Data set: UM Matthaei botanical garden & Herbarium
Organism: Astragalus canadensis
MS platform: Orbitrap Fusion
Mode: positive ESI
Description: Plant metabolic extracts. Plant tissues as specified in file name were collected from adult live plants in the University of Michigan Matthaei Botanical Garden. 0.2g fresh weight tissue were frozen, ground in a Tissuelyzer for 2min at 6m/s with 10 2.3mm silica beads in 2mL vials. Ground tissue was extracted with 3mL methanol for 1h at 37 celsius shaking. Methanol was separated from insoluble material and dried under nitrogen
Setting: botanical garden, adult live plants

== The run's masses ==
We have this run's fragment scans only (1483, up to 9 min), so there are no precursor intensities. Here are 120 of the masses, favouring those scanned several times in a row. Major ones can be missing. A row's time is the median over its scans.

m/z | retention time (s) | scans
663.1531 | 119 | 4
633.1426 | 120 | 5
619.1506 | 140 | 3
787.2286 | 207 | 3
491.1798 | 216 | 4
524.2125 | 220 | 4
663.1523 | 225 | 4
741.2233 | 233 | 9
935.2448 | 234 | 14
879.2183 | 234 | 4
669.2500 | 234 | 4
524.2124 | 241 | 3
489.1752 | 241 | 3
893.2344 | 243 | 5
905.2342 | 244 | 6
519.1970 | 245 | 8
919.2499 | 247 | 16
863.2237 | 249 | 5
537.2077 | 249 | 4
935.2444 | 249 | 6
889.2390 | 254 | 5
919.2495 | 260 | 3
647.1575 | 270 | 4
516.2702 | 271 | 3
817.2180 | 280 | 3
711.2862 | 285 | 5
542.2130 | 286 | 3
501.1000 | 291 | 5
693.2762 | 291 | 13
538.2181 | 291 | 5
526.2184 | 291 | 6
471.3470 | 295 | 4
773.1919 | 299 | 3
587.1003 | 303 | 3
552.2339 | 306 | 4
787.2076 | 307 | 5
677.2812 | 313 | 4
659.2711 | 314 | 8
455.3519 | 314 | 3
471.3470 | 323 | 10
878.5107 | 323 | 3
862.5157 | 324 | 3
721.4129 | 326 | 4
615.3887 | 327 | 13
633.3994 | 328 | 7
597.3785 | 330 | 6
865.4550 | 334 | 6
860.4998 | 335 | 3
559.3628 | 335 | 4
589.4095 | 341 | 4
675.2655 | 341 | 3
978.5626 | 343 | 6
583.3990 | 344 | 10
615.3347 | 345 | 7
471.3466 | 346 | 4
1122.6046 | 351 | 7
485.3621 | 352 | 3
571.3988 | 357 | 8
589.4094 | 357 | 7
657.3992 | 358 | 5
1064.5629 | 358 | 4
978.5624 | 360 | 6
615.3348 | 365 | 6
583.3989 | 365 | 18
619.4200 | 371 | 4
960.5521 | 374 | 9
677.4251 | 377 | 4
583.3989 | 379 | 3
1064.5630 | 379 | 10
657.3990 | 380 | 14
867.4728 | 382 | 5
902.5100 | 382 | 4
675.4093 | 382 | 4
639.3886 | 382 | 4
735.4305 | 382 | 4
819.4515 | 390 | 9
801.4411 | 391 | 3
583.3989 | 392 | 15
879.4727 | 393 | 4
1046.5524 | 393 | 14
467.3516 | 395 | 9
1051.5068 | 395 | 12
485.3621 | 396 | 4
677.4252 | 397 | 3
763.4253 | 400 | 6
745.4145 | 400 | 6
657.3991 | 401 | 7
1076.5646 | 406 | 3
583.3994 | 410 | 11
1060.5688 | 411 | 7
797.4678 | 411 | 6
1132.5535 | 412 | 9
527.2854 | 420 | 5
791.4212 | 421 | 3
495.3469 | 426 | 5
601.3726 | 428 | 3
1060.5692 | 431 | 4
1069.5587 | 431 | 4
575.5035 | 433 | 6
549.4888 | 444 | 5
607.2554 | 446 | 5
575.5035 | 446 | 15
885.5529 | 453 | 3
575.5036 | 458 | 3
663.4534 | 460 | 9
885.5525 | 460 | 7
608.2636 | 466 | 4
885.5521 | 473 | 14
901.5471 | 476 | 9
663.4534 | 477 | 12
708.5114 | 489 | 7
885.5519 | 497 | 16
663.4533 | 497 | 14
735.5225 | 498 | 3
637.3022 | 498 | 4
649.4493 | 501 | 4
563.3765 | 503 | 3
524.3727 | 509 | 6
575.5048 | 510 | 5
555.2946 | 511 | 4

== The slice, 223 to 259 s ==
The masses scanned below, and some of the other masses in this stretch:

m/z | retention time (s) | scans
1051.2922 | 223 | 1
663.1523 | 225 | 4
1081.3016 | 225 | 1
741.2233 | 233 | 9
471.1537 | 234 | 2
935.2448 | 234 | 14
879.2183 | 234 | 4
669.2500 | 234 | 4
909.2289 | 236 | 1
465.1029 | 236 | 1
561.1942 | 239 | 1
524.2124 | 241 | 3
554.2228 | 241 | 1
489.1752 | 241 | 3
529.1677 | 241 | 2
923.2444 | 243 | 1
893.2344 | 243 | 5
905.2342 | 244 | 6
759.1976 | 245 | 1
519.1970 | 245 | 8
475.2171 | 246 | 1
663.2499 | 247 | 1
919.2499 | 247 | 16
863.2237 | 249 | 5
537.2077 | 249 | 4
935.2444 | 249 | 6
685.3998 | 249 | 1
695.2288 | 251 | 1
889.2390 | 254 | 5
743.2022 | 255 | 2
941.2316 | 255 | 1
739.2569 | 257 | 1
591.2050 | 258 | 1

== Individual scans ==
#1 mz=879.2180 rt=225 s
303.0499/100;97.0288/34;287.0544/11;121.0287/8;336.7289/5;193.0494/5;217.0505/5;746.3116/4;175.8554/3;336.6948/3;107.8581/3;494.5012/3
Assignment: Likely formula C39H42O23 ([M+H]+, ion C39H43O23+). Estimated probability 0.78. Class: Flavonoids.
Fragment ions:
97.0288 = C5H5O2+
121.0287 = C7H5O2+
193.0494 = C10H9O4+
217.0505 = C12H9O4+
287.0544 = C15H11O6+
303.0499 = C15H11O7+

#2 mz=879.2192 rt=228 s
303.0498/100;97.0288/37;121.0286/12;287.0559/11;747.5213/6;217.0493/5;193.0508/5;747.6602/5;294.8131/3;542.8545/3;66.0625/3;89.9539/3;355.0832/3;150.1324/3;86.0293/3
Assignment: Likely formula C39H42O23 ([M+H]+, ion C39H43O23+). Estimated probability 0.78.
Fragment ions:
97.0288 = C5H5O2+
121.0286 = C7H5O2+
193.0508 = C10H9O4+
217.0493 = C12H9O4+
287.0559 = C15H11O6+
303.0498 = C15H11O7+

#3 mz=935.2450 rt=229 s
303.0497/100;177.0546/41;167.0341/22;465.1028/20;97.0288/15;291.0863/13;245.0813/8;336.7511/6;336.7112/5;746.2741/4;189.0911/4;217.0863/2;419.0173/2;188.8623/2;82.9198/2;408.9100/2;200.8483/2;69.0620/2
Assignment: [M+H]+ of C42H46O24; a weak lead is COc1cc(C=CC(=O)OC2C(OC3C(Oc4c(-c5ccc(O)c(O)c5)oc5cc(OC6OC(CO)C(O)C(O)C6O)cc(O)c5c4=O)OC(CO)C(O)C3O)OCC(O)C2O)ccc1O or something close to it. Estimated probability 0.50.
Possible structures (probability):
COc1cc(C=CC(=O)OC2C(OC3C(Oc4c(-c5ccc(O)c(O)c5)oc5cc(OC6OC(CO)C(O)C(O)C6O)cc(O)c5c4=O)OC(CO)C(O)C3O)OCC(O)C2O)ccc1O as [M+H]+ 8%
COc1cc(C=CC(=O)OCC2OC(Oc3cc4c(OC5OC(CO)C(O)C(O)C5O)cc(O)cc4[o+]c3-c3cc(O)c(O)c(O)c3)C(OC3OCC(O)C(O)C3O)C(O)C2O)ccc1O as [M]+ 6%
COc1cc(C=CC(=O)OCC2OC(OC3C(Oc4c(-c5ccc(O)c(O)c5)oc5cc(OC6OC(CO)C(O)C(O)C6O)cc(O)c5c4=O)OCC(O)C3O)C(O)C(O)C2O)ccc1O as [M+H]+ 3%
other 83%
Fragment ions:
97.0288 = C5H5O2+
167.0341 = C8H7O4+
177.0546 = C10H9O3+
245.0813 = C14H13O4+
291.0863 = C15H15O6+
303.0497 = C15H11O7+
465.1028 = C21H21O12+

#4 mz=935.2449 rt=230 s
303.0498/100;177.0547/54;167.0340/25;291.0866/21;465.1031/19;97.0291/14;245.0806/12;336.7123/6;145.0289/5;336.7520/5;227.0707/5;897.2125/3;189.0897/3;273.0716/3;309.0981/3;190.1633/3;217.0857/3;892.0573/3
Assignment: [M+H]+ of C42H46O24; a weak lead is COc1cc(C=CC(=O)OC2C(OC3C(Oc4c(-c5ccc(O)c(O)c5)oc5cc(OC6OC(CO)C(O)C(O)C6O)cc(O)c5c4=O)OC(CO)C(O)C3O)OCC(O)C2O)ccc1O or something close to it. Estimated probability 0.50. Class: Flavonoids.
Possible structures (probability):
COc1cc(C=CC(=O)OC2C(OC3C(Oc4c(-c5ccc(O)c(O)c5)oc5cc(OC6OC(CO)C(O)C(O)C6O)cc(O)c5c4=O)OC(CO)C(O)C3O)OCC(O)C2O)ccc1O as [M+H]+ 8%
COc1cc(C=CC(=O)OCC2OC(Oc3cc4c(OC5OC(CO)C(O)C(O)C5O)cc(O)cc4[o+]c3-c3cc(O)c(O)c(O)c3)C(OC3OCC(O)C(O)C3O)C(O)C2O)ccc1O as [M]+ 6%
COc1cc(C=CC(=O)OCC2OC(OC3C(Oc4c(-c5ccc(O)c(O)c5)oc5cc(OC6OC(CO)C(O)C(O)C6O)cc(O)c5c4=O)OCC(O)C3O)C(O)C(O)C2O)ccc1O as [M+H]+ 3%
other 83%
Fragment ions:
97.0291 = C5H5O2+
145.0289 = C9H5O2+
167.0340 = C8H7O4+
177.0547 = C10H9O3+
227.0707 = C14H11O3+
245.0806 = C14H13O4+
291.0866 = C15H15O6+
303.0498 = C15H11O7+
465.1031 = C21H21O12+

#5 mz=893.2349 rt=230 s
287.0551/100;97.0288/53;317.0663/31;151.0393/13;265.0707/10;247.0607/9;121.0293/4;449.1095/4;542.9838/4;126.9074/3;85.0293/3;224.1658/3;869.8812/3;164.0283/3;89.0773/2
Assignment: Likely formula C40H44O23 ([M+H]+, ion C40H45O23+). Estimated probability 0.72.
Fragment ions:
97.0288 = C5H5O2+
121.0293 = C7H5O2+
151.0393 = C8H7O3+
247.0607 = C13H11O5+
265.0707 = C13H13O6+
287.0551 = C15H11O6+
317.0663 = C16H13O7+
449.1095 = C21H21O11+

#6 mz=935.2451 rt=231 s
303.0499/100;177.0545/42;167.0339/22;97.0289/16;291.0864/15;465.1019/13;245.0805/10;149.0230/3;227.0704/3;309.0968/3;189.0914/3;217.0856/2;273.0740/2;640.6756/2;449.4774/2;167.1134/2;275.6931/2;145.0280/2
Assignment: [M+H]+ of C42H46O24; a weak lead is COc1cc(C=CC(=O)OC2C(OC3C(Oc4c(-c5ccc(O)c(O)c5)oc5cc(OC6OC(CO)C(O)C(O)C6O)cc(O)c5c4=O)OC(CO)C(O)C3O)OCC(O)C2O)ccc1O or something close to it. Estimated probability 0.51.
Possible structures (probability):
COc1cc(C=CC(=O)OC2C(OC3C(Oc4c(-c5ccc(O)c(O)c5)oc5cc(OC6OC(CO)C(O)C(O)C6O)cc(O)c5c4=O)OC(CO)C(O)C3O)OCC(O)C2O)ccc1O as [M+H]+ 8%
COc1cc(C=CC(=O)OCC2OC(Oc3cc4c(OC5OC(CO)C(O)C(O)C5O)cc(O)cc4[o+]c3-c3cc(O)c(O)c(O)c3)C(OC3OCC(O)C(O)C3O)C(O)C2O)ccc1O as [M]+ 6%
COc1cc(C=CC(=O)OCC2OC(OC3C(Oc4c(-c5ccc(O)c(O)c5)oc5cc(OC6OC(CO)C(O)C(O)C6O)cc(O)c5c4=O)OCC(O)C3O)C(O)C(O)C2O)ccc1O as [M+H]+ 3%
other 83%
Fragment ions:
97.0289 = C5H5O2+
167.0339 = C8H7O4+
177.0545 = C10H9O3+
245.0805 = C14H13O4+
291.0864 = C15H15O6+
303.0499 = C15H11O7+
465.1019 = C21H21O12+

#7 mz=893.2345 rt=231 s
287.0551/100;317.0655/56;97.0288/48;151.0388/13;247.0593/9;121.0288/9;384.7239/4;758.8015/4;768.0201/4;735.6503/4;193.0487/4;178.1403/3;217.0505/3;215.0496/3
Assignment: Likely formula C40H44O23 ([M+H]+, ion C40H45O23+). Estimated probability 0.72.
Fragment ions:
97.0288 = C5H5O2+
121.0288 = C7H5O2+
151.0388 = C8H7O3+
287.0551 = C15H11O6+
317.0655 = C16H13O7+

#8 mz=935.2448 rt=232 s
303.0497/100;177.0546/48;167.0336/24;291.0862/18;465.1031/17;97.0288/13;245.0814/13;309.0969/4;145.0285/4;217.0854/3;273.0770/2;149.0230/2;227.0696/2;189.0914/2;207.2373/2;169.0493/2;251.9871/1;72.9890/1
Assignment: [M+H]+ of C42H46O24; a weak lead is COc1cc(C=CC(=O)OC2C(OC3C(Oc4c(-c5ccc(O)c(O)c5)oc5cc(OC6OC(CO)C(O)C(O)C6O)cc(O)c5c4=O)OC(CO)C(O)C3O)OCC(O)C2O)ccc1O or something close to it. Estimated probability 0.51. Class: Flavonoids.
Possible structures (probability):
COc1cc(C=CC(=O)OC2C(OC3C(Oc4c(-c5ccc(O)c(O)c5)oc5cc(OC6OC(CO)C(O)C(O)C6O)cc(O)c5c4=O)OC(CO)C(O)C3O)OCC(O)C2O)ccc1O as [M+H]+ 8%
COc1cc(C=CC(=O)OCC2OC(Oc3cc4c(OC5OC(CO)C(O)C(O)C5O)cc(O)cc4[o+]c3-c3cc(O)c(O)c(O)c3)C(OC3OCC(O)C(O)C3O)C(O)C2O)ccc1O as [M]+ 6%
COc1cc(C=CC(=O)OCC2OC(OC3C(Oc4c(-c5ccc(O)c(O)c5)oc5cc(OC6OC(CO)C(O)C(O)C6O)cc(O)c5c4=O)OCC(O)C3O)C(O)C(O)C2O)ccc1O as [M+H]+ 3%
other 83%
Fragment ions:
97.0288 = C5H5O2+
167.0336 = C8H7O4+
177.0546 = C10H9O3+
245.0814 = C14H13O4+
291.0862 = C15H15O6+
303.0497 = C15H11O7+
465.1031 = C21H21O12+

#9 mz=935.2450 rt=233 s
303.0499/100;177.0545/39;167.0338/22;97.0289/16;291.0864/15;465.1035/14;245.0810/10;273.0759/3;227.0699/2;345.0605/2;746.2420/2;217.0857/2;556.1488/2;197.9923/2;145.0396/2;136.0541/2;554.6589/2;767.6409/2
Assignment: [M+H]+ of C42H46O24; a weak lead is COc1cc(C=CC(=O)OC2C(OC3C(Oc4c(-c5ccc(O)c(O)c5)oc5cc(OC6OC(CO)C(O)C(O)C6O)cc(O)c5c4=O)OC(CO)C(O)C3O)OCC(O)C2O)ccc1O or something close to it. Estimated probability 0.51. Class: Flavonoids.
Possible structures (probability):
COc1cc(C=CC(=O)OC2C(OC3C(Oc4c(-c5ccc(O)c(O)c5)oc5cc(OC6OC(CO)C(O)C(O)C6O)cc(O)c5c4=O)OC(CO)C(O)C3O)OCC(O)C2O)ccc1O as [M+H]+ 8%
COc1cc(C=CC(=O)OCC2OC(Oc3cc4c(OC5OC(CO)C(O)C(O)C5O)cc(O)cc4[o+]c3-c3cc(O)c(O)c(O)c3)C(OC3OCC(O)C(O)C3O)C(O)C2O)ccc1O as [M]+ 6%
COc1cc(C=CC(=O)OCC2OC(OC3C(Oc4c(-c5ccc(O)c(O)c5)oc5cc(OC6OC(CO)C(O)C(O)C6O)cc(O)c5c4=O)OCC(O)C3O)C(O)C(O)C2O)ccc1O as [M+H]+ 3%
other 83%
Fragment ions:
97.0289 = C5H5O2+
167.0338 = C8H7O4+
177.0545 = C10H9O3+
245.0810 = C14H13O4+
291.0864 = C15H15O6+
303.0499 = C15H11O7+
465.1035 = C21H21O12+

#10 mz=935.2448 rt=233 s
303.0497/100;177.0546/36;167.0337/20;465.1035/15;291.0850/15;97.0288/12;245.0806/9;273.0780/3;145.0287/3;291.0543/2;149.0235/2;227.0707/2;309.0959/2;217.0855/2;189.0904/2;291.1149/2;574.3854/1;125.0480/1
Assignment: [M+H]+ of C42H46O24; a weak lead is COc1cc(C=CC(=O)OC2C(OC3C(Oc4c(-c5ccc(O)c(O)c5)oc5cc(OC6OC(CO)C(O)C(O)C6O)cc(O)c5c4=O)OC(CO)C(O)C3O)OCC(O)C2O)ccc1O or something close to it. Estimated probability 0.51.
Possible structures (probability):
COc1cc(C=CC(=O)OC2C(OC3C(Oc4c(-c5ccc(O)c(O)c5)oc5cc(OC6OC(CO)C(O)C(O)C6O)cc(O)c5c4=O)OC(CO)C(O)C3O)OCC(O)C2O)ccc1O as [M+H]+ 8%
COc1cc(C=CC(=O)OCC2OC(Oc3cc4c(OC5OC(CO)C(O)C(O)C5O)cc(O)cc4[o+]c3-c3cc(O)c(O)c(O)c3)C(OC3OCC(O)C(O)C3O)C(O)C2O)ccc1O as [M]+ 6%
COc1cc(C=CC(=O)OCC2OC(OC3C(Oc4c(-c5ccc(O)c(O)c5)oc5cc(OC6OC(CO)C(O)C(O)C6O)cc(O)c5c4=O)OCC(O)C3O)C(O)C(O)C2O)ccc1O as [M+H]+ 3%
other 83%
Fragment ions:
97.0288 = C5H5O2+
167.0337 = C8H7O4+
177.0546 = C10H9O3+
245.0806 = C14H13O4+
303.0497 = C15H11O7+
465.1035 = C21H21O12+

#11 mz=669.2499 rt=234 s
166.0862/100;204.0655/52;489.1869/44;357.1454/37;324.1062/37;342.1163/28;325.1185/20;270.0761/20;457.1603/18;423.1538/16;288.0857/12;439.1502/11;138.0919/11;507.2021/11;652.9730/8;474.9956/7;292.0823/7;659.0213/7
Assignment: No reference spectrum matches. Tentative formulas, best first: C30H41N2O15+, score 0.12. Losses from the precursor: C6H12O6 to 489.1869. By mass alone: 138.0919 C8H12NO+.

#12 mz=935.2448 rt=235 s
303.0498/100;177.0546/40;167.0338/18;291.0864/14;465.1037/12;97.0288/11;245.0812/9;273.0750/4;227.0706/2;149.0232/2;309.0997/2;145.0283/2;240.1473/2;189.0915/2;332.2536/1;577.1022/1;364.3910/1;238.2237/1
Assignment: [M+H]+ of C42H46O24; a weak lead is COc1cc(C=CC(=O)OC2C(OC3C(Oc4c(-c5ccc(O)c(O)c5)oc5cc(OC6OC(CO)C(O)C(O)C6O)cc(O)c5c4=O)OC(CO)C(O)C3O)OCC(O)C2O)ccc1O or something close to it. Estimated probability 0.51. Class: Flavonoids.
Possible structures (probability):
COc1cc(C=CC(=O)OC2C(OC3C(Oc4c(-c5ccc(O)c(O)c5)oc5cc(OC6OC(CO)C(O)C(O)C6O)cc(O)c5c4=O)OC(CO)C(O)C3O)OCC(O)C2O)ccc1O as [M+H]+ 8%
COc1cc(C=CC(=O)OCC2OC(Oc3cc4c(OC5OC(CO)C(O)C(O)C5O)cc(O)cc4[o+]c3-c3cc(O)c(O)c(O)c3)C(OC3OCC(O)C(O)C3O)C(O)C2O)ccc1O as [M]+ 6%
COc1cc(C=CC(=O)OCC2OC(OC3C(Oc4c(-c5ccc(O)c(O)c5)oc5cc(OC6OC(CO)C(O)C(O)C6O)cc(O)c5c4=O)OCC(O)C3O)C(O)C(O)C2O)ccc1O as [M+H]+ 3%
other 83%
Fragment ions:
97.0288 = C5H5O2+
167.0338 = C8H7O4+
177.0546 = C10H9O3+
245.0812 = C14H13O4+
291.0864 = C15H15O6+
303.0498 = C15H11O7+
465.1037 = C21H21O12+

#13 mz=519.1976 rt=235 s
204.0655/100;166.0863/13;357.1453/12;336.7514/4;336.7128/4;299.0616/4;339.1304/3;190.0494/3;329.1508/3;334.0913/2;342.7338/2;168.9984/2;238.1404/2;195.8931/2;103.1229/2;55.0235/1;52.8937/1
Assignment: Tentative composition C25H31N2O10+. This ion alone may not settle the call. Estimated probability 0.68.
Fragment ions:
166.0863 = C9H12NO2+
204.0655 = C11H10NO3+
357.1453 = C19H21N2O5+ (loss of C6H10O5)

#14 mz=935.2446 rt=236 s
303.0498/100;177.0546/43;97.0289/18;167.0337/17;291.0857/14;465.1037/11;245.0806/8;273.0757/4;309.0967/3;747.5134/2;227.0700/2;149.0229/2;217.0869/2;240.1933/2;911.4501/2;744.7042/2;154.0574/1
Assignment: [M+H]+ of C42H46O24; a weak lead is COc1cc(C=CC(=O)OC2C(OC3C(Oc4c(-c5ccc(O)c(O)c5)oc5cc(OC6OC(CO)C(O)C(O)C6O)cc(O)c5c4=O)OC(CO)C(O)C3O)OCC(O)C2O)ccc1O or something close to it. Estimated probability 0.51.
Possible structures (probability):
COc1cc(C=CC(=O)OC2C(OC3C(Oc4c(-c5ccc(O)c(O)c5)oc5cc(OC6OC(CO)C(O)C(O)C6O)cc(O)c5c4=O)OC(CO)C(O)C3O)OCC(O)C2O)ccc1O as [M+H]+ 8%
COc1cc(C=CC(=O)OCC2OC(Oc3cc4c(OC5OC(CO)C(O)C(O)C5O)cc(O)cc4[o+]c3-c3cc(O)c(O)c(O)c3)C(OC3OCC(O)C(O)C3O)C(O)C2O)ccc1O as [M]+ 6%
COc1cc(C=CC(=O)OCC2OC(OC3C(Oc4c(-c5ccc(O)c(O)c5)oc5cc(OC6OC(CO)C(O)C(O)C6O)cc(O)c5c4=O)OCC(O)C3O)C(O)C(O)C2O)ccc1O as [M+H]+ 3%
other 83%
Fragment ions:
97.0289 = C5H5O2+
167.0337 = C8H7O4+
177.0546 = C10H9O3+
245.0806 = C14H13O4+
291.0857 = C15H15O6+
303.0498 = C15H11O7+
465.1037 = C21H21O12+

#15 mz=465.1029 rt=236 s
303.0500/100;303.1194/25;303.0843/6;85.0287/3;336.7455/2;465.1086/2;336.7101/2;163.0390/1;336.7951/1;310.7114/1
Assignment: The ion is C21H21O12+. Estimated probability 1.00.
Fragment ions:
303.0500 = C15H11O7+ (loss of C6H10O5)
465.1086 = C21H21O12+ precursor

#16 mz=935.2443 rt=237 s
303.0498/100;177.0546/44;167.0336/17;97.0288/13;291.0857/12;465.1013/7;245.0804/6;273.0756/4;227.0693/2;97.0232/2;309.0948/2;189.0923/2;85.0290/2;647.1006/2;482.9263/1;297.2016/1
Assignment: [M+H]+ of C42H46O24; a weak lead is COc1cc(C=CC(=O)OC2C(OC3C(Oc4c(-c5ccc(O)c(O)c5)oc5cc(OC6OC(CO)C(O)C(O)C6O)cc(O)c5c4=O)OC(CO)C(O)C3O)OCC(O)C2O)ccc1O or something close to it. Estimated probability 0.51.
Possible structures (probability):
COc1cc(C=CC(=O)OC2C(OC3C(Oc4c(-c5ccc(O)c(O)c5)oc5cc(OC6OC(CO)C(O)C(O)C6O)cc(O)c5c4=O)OC(CO)C(O)C3O)OCC(O)C2O)ccc1O as [M+H]+ 8%
COc1cc(C=CC(=O)OCC2OC(Oc3cc4c(OC5OC(CO)C(O)C(O)C5O)cc(O)cc4[o+]c3-c3cc(O)c(O)c(O)c3)C(OC3OCC(O)C(O)C3O)C(O)C2O)ccc1O as [M]+ 6%
COc1cc(C=CC(=O)OCC2OC(OC3C(Oc4c(-c5ccc(O)c(O)c5)oc5cc(OC6OC(CO)C(O)C(O)C6O)cc(O)c5c4=O)OCC(O)C3O)C(O)C(O)C2O)ccc1O as [M+H]+ 3%
other 83%
Fragment ions:
97.0288 = C5H5O2+
167.0336 = C8H7O4+
177.0546 = C10H9O3+
245.0804 = C14H13O4+
291.0857 = C15H15O6+
303.0498 = C15H11O7+

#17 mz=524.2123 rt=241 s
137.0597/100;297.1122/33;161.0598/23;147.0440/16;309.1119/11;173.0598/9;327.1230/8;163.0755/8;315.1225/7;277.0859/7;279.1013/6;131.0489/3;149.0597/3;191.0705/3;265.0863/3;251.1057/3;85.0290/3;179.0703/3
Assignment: Likely formula C25H30O11 ([M+NH4]+, ion C25H34NO11+). Estimated probability 0.99.
Possible structures for C25H30O11 [M+NH4]+ (probability):
COc1cc(C2Oc3c(OC4OC(CO)C(O)C(O)C4O)cc(C=CCO)cc3C2CO)ccc1O 6%
COc1cc(C2Oc3cc(C=CCO)ccc3OC2CO)ccc1OC1OC(CO)C(O)C(O)C1O (in silico) 4%
other 90%
Fragment ions:
137.0597 = C8H9O2+
147.0440 = C9H7O2+
161.0598 = C10H9O2+
163.0755 = C10H11O2+
173.0598 = C11H9O2+
277.0859 = C18H13O3+
279.1013 = C18H15O3+
297.1122 = C18H17O4+
315.1225 = C18H19O5+
327.1230 = C19H19O5+ (loss of C6H15NO6)

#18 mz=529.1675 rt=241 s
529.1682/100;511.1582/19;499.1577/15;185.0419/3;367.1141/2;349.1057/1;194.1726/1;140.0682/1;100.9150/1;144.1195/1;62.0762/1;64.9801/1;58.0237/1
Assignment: Elutes with scan 17, and the two masses fit one molecule, C25H30O11, as [M+NH4]+ there and [M+Na]+ here. That would make the ion C25H30NaO11+.
Fragment ions:
185.0419 = C6H10NaO5+
349.1057 = C19H18NaO5+ (loss of C6H12O6)
499.1577 = C24H28NaO10+ (loss of CH2O)
511.1582 = C25H28NaO10+ (loss of H2O)
529.1682 = C25H30NaO11+ precursor

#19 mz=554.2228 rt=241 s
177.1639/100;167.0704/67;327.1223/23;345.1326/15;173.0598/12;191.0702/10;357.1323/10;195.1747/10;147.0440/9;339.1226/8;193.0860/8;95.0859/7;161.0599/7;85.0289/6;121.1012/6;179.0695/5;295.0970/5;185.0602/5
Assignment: Likely formula C26H32O12 ([M+NH4]+, ion C26H36NO12+). Estimated probability 0.92.
Fragment ions:
85.0289 = C4H5O2+
95.0859 = C7H11+
121.1012 = C9H13+
147.0440 = C9H7O2+
161.0599 = C10H9O2+
167.0704 = C9H11O3+
173.0598 = C11H9O2+
177.1639 = C13H21+
185.0602 = C12H9O2+
191.0702 = C11H11O3+
193.0860 = C11H13O3+
195.1747 = C13H23O+
295.0970 = C18H15O4+
327.1223 = C19H19O5+
345.1326 = C19H21O6+

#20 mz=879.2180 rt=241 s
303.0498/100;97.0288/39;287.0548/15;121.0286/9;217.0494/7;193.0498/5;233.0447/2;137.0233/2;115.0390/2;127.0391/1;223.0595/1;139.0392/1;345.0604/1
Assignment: Tentative composition C39H43O23+. Estimated probability 0.80.
Fragment ions:
97.0288 = C5H5O2+
121.0286 = C7H5O2+
193.0498 = C10H9O4+
217.0494 = C12H9O4+
287.0548 = C15H11O6+
303.0498 = C15H11O7+

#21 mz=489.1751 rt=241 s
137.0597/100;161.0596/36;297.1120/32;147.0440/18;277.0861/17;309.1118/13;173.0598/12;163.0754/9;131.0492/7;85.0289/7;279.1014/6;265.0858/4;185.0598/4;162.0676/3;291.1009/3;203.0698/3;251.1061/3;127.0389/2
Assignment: Comes out with scan 17, and the two masses fit one molecule, C25H30O11, as [M+NH4]+ there and [M+H-H2O]+ here. The ion is then C25H29O10+.
Fragment ions:
85.0289 = C4H5O2+
131.0492 = C9H7O+
137.0597 = C8H9O2+
147.0440 = C9H7O2+
161.0596 = C10H9O2+
173.0598 = C11H9O2+
185.0598 = C12H9O2+
251.1061 = C17H15O2+
265.0858 = C17H13O3+
277.0861 = C18H13O3+
279.1014 = C18H15O3+
291.1009 = C19H15O3+ (loss of C6H14O7)
297.1120 = C18H17O4+ (loss of C7H12O6)
309.1118 = C19H17O4+ (loss of C6H12O6)

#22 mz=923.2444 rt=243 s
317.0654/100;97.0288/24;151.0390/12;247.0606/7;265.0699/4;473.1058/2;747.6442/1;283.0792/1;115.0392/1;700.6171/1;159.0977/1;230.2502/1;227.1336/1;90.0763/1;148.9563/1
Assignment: Likely formula C39H48O24 ([M+Na]+, ion C39H48NaO24+). A better scan would help confirm this. Estimated probability 0.89.
Fragment ions:
97.0288 = C5H5O2+
151.0390 = C8H7O3+
247.0606 = C13H11O5+
265.0699 = C11H14NaO6+

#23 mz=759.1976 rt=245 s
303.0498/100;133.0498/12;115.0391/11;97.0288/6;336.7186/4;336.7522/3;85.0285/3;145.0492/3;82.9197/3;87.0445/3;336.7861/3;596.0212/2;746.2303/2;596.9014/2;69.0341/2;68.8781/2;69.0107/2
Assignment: The ion is C32H39O21+. Estimated probability 0.98.
Fragment ions:
97.0288 = C5H5O2+
115.0391 = C5H7O3+
133.0498 = C5H9O4+
303.0498 = C15H11O7+

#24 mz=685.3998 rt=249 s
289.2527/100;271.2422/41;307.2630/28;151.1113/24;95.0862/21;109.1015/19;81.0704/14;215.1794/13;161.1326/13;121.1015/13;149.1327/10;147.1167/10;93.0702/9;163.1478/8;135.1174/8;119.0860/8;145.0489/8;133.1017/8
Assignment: Tentative composition C32H61O15+. Estimated probability 0.81.
Fragment ions:
81.0704 = C6H9+
93.0702 = C7H9+
95.0862 = C7H11+
109.1015 = C8H13+
119.0860 = C9H11+
121.1015 = C9H13+
133.1017 = C10H13+
135.1174 = C10H15+
147.1167 = C11H15+
149.1327 = C11H17+
151.1113 = C10H15O+
161.1326 = C12H17+
163.1478 = C12H19+
215.1794 = C16H23+
271.2422 = C20H31+
289.2527 = C20H33O+
307.2630 = C20H35O2+

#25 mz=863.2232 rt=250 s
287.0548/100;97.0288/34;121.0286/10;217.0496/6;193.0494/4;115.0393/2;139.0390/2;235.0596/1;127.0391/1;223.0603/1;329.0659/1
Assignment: Tentative composition C39H43O22+. Estimated probability 0.64.
Fragment ions:
97.0288 = C5H5O2+
121.0286 = C7H5O2+
193.0494 = C10H9O4+
217.0496 = C12H9O4+
287.0548 = C15H11O6+

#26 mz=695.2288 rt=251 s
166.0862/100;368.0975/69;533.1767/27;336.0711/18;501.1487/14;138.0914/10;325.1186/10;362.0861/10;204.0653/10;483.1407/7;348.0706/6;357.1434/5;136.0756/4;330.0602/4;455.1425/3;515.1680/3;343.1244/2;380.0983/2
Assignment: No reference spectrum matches. Tentative formulas, best first: C31H39N2O16+, score 0.09. Losses from the precursor: C6H10O5 to 533.1767.

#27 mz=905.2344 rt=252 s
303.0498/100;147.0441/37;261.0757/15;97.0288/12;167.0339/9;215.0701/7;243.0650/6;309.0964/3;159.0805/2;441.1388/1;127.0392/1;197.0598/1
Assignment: The ion is C41H45O23+. Estimated probability 0.96.
Fragment ions:
97.0288 = C5H5O2+
147.0441 = C9H7O2+
167.0339 = C8H7O4+
215.0701 = C13H11O3+
243.0650 = C14H11O4+
261.0757 = C14H13O5+
303.0498 = C15H11O7+

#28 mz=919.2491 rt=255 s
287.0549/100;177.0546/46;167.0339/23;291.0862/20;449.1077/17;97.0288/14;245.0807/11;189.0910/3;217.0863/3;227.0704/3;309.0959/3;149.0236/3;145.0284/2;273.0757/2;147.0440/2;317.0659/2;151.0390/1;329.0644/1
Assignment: The ion is C42H47O23+. Estimated probability 1.00.
Fragment ions:
97.0288 = C5H5O2+
167.0339 = C8H7O4+
177.0546 = C10H9O3+
245.0807 = C14H13O4+
287.0549 = C15H11O6+
291.0862 = C15H15O6+
449.1077 = C21H21O11+

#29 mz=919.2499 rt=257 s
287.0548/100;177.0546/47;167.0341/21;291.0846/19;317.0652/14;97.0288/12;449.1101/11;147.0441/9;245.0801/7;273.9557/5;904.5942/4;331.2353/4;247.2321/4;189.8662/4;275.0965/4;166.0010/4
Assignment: The ion is C42H47O23+. Estimated probability 1.00.
Fragment ions:
97.0288 = C5H5O2+
147.0441 = C9H7O2+
167.0341 = C8H7O4+
177.0546 = C10H9O3+
287.0548 = C15H11O6+
317.0652 = C16H13O7+
449.1101 = C21H21O11+

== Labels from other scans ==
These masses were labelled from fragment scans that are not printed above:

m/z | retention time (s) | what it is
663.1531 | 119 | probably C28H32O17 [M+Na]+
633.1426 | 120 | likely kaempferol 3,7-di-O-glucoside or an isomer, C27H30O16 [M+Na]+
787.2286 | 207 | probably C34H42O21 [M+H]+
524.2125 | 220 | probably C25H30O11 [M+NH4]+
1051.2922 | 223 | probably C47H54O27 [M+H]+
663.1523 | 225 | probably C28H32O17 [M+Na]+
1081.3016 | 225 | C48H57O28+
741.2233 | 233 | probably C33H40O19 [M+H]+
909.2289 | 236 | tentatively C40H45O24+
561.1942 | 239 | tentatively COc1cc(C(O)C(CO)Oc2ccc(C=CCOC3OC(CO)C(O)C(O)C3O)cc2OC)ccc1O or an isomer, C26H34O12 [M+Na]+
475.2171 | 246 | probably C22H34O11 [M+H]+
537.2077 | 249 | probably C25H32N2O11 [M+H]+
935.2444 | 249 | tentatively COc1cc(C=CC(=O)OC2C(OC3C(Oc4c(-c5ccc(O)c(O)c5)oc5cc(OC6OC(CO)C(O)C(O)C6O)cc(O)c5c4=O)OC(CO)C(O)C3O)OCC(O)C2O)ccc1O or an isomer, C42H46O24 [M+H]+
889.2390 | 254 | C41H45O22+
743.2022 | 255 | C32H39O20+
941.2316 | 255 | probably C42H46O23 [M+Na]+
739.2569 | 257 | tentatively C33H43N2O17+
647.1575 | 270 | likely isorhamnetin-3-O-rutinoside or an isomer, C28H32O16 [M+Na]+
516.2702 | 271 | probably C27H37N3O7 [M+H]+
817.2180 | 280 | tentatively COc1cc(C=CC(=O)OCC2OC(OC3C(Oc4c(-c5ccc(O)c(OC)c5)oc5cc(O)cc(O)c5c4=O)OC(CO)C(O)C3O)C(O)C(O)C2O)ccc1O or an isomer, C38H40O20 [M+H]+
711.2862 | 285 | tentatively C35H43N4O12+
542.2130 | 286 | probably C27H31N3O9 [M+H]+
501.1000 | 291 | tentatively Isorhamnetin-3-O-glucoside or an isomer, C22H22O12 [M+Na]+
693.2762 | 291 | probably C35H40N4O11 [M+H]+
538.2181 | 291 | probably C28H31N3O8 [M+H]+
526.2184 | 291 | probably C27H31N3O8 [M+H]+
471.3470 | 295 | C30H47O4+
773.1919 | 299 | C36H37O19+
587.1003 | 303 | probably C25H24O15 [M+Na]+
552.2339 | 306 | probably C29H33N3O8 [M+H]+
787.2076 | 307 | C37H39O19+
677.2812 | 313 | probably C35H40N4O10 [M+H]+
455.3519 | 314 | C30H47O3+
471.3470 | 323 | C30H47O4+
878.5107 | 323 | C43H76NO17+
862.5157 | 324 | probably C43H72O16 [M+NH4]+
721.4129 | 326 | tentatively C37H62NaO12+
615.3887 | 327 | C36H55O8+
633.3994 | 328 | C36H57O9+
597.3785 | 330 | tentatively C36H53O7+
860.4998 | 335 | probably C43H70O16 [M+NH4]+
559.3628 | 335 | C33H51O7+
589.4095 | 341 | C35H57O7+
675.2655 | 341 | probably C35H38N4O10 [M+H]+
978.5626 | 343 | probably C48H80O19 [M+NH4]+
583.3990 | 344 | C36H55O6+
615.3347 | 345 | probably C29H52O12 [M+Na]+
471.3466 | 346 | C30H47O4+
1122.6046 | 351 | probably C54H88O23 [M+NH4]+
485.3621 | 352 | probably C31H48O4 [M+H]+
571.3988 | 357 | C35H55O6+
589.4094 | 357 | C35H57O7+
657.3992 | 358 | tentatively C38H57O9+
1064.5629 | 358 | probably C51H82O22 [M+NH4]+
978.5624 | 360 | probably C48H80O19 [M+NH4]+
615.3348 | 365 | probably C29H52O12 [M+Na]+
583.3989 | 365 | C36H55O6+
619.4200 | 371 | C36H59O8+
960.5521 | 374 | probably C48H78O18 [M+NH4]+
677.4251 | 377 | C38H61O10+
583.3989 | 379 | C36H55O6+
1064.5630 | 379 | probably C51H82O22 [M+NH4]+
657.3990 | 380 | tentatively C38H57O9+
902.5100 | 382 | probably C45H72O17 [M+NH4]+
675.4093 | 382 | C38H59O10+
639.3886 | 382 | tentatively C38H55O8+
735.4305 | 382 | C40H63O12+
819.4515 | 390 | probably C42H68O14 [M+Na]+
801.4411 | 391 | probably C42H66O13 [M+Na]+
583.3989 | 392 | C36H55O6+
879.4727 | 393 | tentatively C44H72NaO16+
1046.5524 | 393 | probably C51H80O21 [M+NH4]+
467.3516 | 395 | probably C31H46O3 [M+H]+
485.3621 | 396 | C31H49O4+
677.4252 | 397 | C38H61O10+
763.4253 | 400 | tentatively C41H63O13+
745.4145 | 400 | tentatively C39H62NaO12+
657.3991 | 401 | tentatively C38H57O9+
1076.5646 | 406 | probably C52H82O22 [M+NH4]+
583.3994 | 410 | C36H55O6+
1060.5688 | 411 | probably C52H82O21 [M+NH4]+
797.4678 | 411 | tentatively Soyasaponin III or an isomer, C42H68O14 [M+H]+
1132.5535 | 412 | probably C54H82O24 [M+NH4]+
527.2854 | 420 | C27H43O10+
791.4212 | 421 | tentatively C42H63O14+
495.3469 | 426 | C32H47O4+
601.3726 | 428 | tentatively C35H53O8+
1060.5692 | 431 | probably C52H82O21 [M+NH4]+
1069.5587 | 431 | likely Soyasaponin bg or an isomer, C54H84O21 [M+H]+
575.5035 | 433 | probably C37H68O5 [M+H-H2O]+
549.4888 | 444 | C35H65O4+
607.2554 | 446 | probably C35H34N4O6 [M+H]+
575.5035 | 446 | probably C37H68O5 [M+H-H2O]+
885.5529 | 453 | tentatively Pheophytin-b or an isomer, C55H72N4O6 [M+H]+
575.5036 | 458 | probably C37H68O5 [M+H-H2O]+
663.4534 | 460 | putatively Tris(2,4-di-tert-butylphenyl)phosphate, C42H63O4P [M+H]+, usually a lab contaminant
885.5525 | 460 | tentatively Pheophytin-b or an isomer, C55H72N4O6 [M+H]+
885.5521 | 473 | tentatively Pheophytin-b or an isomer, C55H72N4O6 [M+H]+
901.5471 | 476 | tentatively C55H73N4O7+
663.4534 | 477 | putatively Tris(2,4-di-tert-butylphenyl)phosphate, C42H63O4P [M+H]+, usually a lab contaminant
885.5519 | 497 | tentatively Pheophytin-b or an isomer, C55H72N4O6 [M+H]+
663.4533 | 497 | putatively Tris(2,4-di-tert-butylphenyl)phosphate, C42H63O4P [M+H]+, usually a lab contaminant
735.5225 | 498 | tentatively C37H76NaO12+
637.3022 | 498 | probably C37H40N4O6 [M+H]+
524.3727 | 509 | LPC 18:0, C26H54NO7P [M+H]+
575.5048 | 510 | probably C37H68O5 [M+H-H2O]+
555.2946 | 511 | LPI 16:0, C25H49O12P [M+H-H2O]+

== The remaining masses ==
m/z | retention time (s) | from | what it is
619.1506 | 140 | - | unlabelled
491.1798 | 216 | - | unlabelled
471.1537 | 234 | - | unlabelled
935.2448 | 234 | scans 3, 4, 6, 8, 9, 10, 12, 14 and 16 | tentatively COc1cc(C=CC(=O)OC2C(OC3C(Oc4c(-c5ccc(O)c(O)c5)oc5cc(OC6OC(CO)C(O)C(O)C6O)cc(O)c5c4=O)OC(CO)C(O)C3O)OCC(O)C2O)ccc1O or an isomer, C42H46O24 [M+H]+
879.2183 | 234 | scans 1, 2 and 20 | probably C39H42O23 [M+H]+
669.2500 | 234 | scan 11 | unlabelled
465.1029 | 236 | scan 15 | C21H21O12+
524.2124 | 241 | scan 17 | probably C25H30O11 [M+NH4]+
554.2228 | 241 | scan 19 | probably C26H32O12 [M+NH4]+
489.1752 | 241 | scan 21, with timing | probably [M+H-H2O]+ of the molecule that gives 524.2124 (C25H30O11)
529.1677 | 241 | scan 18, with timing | probably [M+Na]+ of the molecule that gives 524.2124 (C25H30O11)
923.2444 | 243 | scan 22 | probably C39H48O24 [M+Na]+
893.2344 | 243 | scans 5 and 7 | probably C40H44O23 [M+H]+
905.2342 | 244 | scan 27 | C41H45O23+
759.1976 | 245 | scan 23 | C32H39O21+
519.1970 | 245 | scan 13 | tentatively C25H31N2O10+
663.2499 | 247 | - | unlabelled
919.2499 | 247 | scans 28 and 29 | C42H47O23+
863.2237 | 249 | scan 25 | tentatively C39H43O22+
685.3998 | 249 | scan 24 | tentatively C32H61O15+
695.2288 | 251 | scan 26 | unlabelled
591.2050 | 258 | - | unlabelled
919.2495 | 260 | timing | probably [M+H]+ of the molecule that gives 941.2316 (C42H46O23)
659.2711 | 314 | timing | probably [M+H-H2O]+ of the molecule that gives 677.2812 (C35H40N4O10)
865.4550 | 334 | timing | probably [M+Na]+ of the molecule that gives 860.4998 (C43H70O16)
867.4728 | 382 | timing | probably [M+H-H2O]+ of the molecule that gives 902.5100 (C45H72O17)
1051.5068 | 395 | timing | probably [M+Na]+ of the molecule that gives 1046.5524 (C51H80O21)
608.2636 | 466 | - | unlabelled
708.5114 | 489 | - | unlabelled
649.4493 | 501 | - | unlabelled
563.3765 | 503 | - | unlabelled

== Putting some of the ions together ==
- At 241 s, 3 masses probably come from one molecule, C25H30O11: 524.2124 [M+NH4]+, 529.1677 [M+Na]+ and 489.1752 [M+H-H2O]+.
- At 255 s, 2 masses probably come from one molecule, C42H46O23: 941.2316 [M+Na]+ and 919.2495 [M+H]+.
- At 313 s, 2 masses probably come from one molecule, C35H40N4O10: 677.2812 [M+H]+ and 659.2711 [M+H-H2O]+.
- At 335 s, 2 masses probably come from one molecule, C43H70O16: 860.4998 [M+NH4]+ and 865.4550 [M+Na]+.
- At 382 s, 2 masses probably come from one molecule, C45H72O17: 902.5100 [M+NH4]+ and 867.4728 [M+H-H2O]+.
- At 393 s, 2 masses probably come from one molecule, C51H80O21: 1046.5524 [M+NH4]+ and 1051.5068 [M+Na]+.